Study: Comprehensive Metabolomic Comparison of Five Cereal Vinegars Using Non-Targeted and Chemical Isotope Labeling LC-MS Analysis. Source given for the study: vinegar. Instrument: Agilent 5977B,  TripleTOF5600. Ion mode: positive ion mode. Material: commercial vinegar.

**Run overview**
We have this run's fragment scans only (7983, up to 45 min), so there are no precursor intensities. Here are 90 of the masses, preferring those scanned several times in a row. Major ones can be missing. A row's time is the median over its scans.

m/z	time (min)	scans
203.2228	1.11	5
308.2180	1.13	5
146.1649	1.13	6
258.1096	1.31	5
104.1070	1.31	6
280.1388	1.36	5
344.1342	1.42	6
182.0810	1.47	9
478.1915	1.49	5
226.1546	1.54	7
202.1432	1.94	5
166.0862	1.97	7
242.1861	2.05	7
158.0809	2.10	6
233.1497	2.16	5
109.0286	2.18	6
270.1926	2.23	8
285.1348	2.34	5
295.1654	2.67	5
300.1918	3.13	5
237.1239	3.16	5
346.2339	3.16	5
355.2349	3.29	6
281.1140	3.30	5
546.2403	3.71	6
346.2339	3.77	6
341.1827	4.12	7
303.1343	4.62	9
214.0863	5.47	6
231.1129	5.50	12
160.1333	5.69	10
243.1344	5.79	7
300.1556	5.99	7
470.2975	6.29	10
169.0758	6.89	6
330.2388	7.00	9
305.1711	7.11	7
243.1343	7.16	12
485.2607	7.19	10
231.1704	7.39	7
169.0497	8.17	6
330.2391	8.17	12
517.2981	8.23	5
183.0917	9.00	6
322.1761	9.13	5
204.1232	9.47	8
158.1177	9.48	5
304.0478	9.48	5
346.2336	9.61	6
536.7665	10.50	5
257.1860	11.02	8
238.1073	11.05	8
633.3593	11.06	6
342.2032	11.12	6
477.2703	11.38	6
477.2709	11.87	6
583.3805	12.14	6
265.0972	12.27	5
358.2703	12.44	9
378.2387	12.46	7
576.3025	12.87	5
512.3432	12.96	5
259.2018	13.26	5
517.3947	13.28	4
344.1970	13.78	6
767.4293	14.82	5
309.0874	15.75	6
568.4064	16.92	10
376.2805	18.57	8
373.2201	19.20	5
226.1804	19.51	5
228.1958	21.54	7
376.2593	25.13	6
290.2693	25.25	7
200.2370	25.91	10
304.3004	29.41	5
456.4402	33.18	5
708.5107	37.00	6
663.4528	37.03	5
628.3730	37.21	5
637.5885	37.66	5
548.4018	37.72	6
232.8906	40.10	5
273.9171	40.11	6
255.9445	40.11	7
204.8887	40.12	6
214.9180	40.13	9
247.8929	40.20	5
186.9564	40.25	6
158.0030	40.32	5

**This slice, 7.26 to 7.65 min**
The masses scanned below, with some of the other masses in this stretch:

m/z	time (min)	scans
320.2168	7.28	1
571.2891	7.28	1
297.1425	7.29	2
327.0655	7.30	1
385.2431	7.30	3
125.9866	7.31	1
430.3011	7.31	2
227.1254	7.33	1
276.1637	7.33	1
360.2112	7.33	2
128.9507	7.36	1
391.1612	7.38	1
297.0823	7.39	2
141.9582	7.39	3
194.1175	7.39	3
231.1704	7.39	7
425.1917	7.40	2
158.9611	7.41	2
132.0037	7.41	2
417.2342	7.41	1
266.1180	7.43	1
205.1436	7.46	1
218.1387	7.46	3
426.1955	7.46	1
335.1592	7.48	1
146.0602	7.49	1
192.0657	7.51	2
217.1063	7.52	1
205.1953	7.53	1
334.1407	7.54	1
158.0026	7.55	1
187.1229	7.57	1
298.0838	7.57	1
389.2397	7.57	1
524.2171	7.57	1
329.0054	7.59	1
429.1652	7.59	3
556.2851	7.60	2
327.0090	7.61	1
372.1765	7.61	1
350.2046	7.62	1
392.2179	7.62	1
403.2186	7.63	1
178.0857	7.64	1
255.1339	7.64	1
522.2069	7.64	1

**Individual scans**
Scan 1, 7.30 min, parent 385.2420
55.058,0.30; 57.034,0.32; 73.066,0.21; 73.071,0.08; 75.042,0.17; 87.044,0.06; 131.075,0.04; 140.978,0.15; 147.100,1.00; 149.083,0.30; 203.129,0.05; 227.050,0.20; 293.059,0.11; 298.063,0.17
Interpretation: Fragments with one fitting formula: 87.044 C4H7O2+, 73.066 C4H9O+, 57.034 C3H5O+. No formula scored well. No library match.

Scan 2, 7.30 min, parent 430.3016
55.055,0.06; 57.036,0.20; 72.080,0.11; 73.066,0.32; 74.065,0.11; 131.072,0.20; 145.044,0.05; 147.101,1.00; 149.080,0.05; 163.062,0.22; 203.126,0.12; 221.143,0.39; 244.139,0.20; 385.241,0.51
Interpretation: Fragments with one fitting formula: 73.066 C4H9O+, 72.080 C4H10N+, 55.055 C4H7+. No formula scored well. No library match.

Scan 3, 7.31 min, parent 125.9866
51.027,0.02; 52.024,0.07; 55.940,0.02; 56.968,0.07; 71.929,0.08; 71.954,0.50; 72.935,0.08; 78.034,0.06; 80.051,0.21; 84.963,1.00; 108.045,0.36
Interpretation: Mass differences fit 3 H2O to 71.954. No formula scored well. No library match.

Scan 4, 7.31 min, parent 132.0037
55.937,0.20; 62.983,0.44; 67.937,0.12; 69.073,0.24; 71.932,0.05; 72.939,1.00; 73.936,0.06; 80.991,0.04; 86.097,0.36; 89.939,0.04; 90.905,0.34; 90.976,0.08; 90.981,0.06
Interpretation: Reads as inorganic or metal-containing ion. Estimated probability 0.80.

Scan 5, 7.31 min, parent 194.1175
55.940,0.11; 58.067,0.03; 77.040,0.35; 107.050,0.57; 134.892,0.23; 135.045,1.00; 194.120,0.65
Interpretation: Mass differences fit C3H9N to 135.045. Tentative formulas, best first: C11H16NO2+, score 0.66. If right, neutral C11H15NO2, [M+H]+. If C11H16NO2+: fragment formulas: 135.045 C8H7O2+, 107.050 C7H7O+, 77.040 C6H5+. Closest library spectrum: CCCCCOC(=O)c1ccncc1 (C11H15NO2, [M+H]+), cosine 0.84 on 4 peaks; too weak to name it.

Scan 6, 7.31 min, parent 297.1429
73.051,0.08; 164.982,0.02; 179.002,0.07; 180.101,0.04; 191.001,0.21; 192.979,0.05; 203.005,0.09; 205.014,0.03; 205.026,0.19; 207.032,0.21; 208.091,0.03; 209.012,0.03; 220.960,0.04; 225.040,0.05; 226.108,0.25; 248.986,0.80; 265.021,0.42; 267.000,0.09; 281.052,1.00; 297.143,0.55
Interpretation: Reads as siloxane background ion. Estimated probability 0.95.

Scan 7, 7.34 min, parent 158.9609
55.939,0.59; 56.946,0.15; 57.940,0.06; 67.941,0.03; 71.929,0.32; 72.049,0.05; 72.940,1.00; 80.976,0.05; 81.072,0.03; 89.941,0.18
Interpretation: Reads as inorganic or metal-containing ion. Estimated probability 0.80.

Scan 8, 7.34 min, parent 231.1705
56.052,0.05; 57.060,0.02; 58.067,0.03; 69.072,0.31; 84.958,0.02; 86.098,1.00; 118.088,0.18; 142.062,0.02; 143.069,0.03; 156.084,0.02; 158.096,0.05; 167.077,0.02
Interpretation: The ion is C11H23N2O3+. This scan alone may not settle the call. Some main peaks are unassigned, so the spectrum may be mixed.

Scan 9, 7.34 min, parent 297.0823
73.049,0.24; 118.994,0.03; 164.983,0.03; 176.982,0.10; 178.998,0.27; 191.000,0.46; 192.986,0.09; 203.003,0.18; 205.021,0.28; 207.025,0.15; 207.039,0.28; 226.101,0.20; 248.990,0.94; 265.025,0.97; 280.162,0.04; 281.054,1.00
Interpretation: Reads as siloxane background ion. Estimated probability 0.95.

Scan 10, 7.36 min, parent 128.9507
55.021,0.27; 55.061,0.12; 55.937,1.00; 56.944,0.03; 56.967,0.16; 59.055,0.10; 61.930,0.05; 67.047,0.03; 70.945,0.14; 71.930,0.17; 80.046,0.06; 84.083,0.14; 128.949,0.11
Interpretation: Reads as inorganic or metal-containing ion. Estimated probability 0.80.

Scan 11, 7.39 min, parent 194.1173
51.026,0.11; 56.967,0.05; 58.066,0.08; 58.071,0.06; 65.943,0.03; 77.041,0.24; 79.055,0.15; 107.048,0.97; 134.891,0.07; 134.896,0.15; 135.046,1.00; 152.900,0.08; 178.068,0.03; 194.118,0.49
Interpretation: Ion formula probably C11H16NO2+. This spectrum alone may not be enough to confirm it. Some main peaks are unassigned, so the spectrum may be mixed.

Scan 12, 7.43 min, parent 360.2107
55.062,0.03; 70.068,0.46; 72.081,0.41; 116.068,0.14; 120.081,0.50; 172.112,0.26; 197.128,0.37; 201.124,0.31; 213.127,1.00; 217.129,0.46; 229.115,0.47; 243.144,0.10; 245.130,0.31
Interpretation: Ion C16H30N3O6+, likely [M+H]+ of C16H29N3O6; structure open. Estimated probability 0.93.
Annotated peaks:
  245.130 C14H17N2O2+
  213.127 C15H17O+
  201.124 C9H17N2O3+
  197.128 C10H17N2O2+
  172.112 C12H14N+
  120.081 C8H10N+
  72.081 C4H10N+

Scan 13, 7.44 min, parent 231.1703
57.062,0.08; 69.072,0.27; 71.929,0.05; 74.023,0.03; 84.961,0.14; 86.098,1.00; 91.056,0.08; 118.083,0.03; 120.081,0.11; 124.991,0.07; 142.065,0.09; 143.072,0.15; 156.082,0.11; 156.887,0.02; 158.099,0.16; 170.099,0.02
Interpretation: Ion C11H23N2O3+, likely [M+H]+ of C11H22N2O3; structure open. Estimated probability 0.95. Class: Carboxylic acids and derivatives.
Annotated peaks:
  120.081 C8H10N+
  86.098 C5H12N+

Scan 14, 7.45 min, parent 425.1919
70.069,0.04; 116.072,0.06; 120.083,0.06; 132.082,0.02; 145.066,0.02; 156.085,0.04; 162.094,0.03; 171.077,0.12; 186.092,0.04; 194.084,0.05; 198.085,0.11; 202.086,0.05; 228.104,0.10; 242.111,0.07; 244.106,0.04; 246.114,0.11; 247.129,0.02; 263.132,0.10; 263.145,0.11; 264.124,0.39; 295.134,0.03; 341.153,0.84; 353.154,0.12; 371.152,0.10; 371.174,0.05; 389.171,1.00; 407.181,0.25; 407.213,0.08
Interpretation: Ion C20H29N2O8+, likely [M+H]+ of C20H28N2O8; structure open. Estimated probability 0.91. Class: Carboxylic acids and derivatives.
Annotated peaks:
  407.181 C20H27N2O7+ (loss of H2O)
  389.171 C20H25N2O6+ (loss of 2 H2O)
  264.124 C14H18NO4+
  263.145 C19H19O+
  263.132 C18H17NO+•
  246.114 C14H16NO3+
  228.104 C14H14NO2+
  202.086 C12H12NO2+
  186.092 C12H12NO+
  171.077 C7H11N2O3+
Ranked candidates for C20H28N2O8 [M+H]+:
  O=C(CNC(Cc1ccccc1)C(=O)N1CCCC1C(=O)O)C(O)C(O)C(O)CO (in silico) 0.13
  O=C(O)C1CCCN1C(=O)C(Cc1ccccc1)NCC1(O)OC(CO)C(O)C1O (in silico) 0.04
  something else 0.83

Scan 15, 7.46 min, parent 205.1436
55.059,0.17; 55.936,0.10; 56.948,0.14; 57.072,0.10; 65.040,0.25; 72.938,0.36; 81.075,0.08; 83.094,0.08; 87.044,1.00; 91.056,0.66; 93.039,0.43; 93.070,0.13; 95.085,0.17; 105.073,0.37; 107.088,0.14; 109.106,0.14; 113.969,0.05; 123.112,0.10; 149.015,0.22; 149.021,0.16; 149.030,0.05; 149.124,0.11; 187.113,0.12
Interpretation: Ion C10H21O4+, likely [M+H]+ of C10H20O4; structure open. Some main peaks are unassigned, so the spectrum may be mixed.

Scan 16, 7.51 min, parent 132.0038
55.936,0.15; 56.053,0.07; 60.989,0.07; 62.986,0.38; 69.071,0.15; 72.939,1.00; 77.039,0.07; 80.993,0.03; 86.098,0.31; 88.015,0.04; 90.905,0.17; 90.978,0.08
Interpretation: Reads as inorganic or metal-containing ion. Estimated probability 0.80.

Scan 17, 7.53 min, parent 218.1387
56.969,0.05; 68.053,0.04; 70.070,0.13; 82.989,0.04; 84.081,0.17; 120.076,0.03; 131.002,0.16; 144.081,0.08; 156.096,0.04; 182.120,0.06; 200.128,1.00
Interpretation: The ion is C10H20NO4+. This scan alone may not settle the call. Estimated probability 0.97.
Annotated peaks:
  200.128 C10H18NO3+ (loss of H2O)
  84.081 C5H10N+

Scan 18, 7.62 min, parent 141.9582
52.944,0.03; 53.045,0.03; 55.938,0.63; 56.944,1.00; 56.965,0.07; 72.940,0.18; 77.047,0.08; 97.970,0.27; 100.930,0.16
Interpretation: Reads as inorganic or metal-containing ion. Estimated probability 0.80.

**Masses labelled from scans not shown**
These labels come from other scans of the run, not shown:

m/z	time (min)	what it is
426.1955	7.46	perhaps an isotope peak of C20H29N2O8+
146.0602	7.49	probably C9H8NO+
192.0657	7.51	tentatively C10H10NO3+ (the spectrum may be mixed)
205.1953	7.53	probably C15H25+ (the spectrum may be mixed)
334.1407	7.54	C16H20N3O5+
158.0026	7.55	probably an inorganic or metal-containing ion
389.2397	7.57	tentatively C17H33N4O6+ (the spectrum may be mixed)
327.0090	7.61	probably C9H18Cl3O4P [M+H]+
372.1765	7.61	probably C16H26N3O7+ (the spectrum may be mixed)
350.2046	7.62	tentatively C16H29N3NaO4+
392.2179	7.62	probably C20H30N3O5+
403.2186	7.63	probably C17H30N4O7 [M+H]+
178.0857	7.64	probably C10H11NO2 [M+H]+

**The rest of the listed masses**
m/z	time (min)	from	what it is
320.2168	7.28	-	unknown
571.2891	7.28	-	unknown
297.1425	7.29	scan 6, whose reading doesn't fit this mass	unknown
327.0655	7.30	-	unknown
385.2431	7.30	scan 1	unknown
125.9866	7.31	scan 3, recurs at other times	unknown (perhaps background, or a peak's tail)
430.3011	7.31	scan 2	unknown
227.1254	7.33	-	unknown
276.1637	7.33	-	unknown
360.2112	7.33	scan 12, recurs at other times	probably C16H29N3O6 [M+H]+ (perhaps background, or a peak's tail)
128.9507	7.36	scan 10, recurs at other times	probably an inorganic or metal-containing ion (perhaps background, or a peak's tail)
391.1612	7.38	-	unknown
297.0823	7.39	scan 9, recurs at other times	probably a siloxane background ion (perhaps background, or a peak's tail)
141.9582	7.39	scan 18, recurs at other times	probably an inorganic or metal-containing ion (perhaps background, or a peak's tail)
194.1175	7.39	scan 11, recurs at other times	tentatively C11H16NO2+ (the spectrum may be mixed) (perhaps background, or a peak's tail)
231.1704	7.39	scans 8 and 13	probably C11H22N2O3 [M+H]+
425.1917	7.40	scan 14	probably C20H28N2O8 [M+H]+
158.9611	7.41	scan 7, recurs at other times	probably an inorganic or metal-containing ion (perhaps background, or a peak's tail)
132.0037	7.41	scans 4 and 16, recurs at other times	probably an inorganic or metal-containing ion (perhaps background, or a peak's tail)
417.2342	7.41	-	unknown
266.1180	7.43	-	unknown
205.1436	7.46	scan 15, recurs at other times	probably C10H20O4 [M+H]+ (the spectrum may be mixed) (perhaps background, or a peak's tail)
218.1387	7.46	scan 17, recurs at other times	probably C10H20NO4+ (perhaps background, or a peak's tail)
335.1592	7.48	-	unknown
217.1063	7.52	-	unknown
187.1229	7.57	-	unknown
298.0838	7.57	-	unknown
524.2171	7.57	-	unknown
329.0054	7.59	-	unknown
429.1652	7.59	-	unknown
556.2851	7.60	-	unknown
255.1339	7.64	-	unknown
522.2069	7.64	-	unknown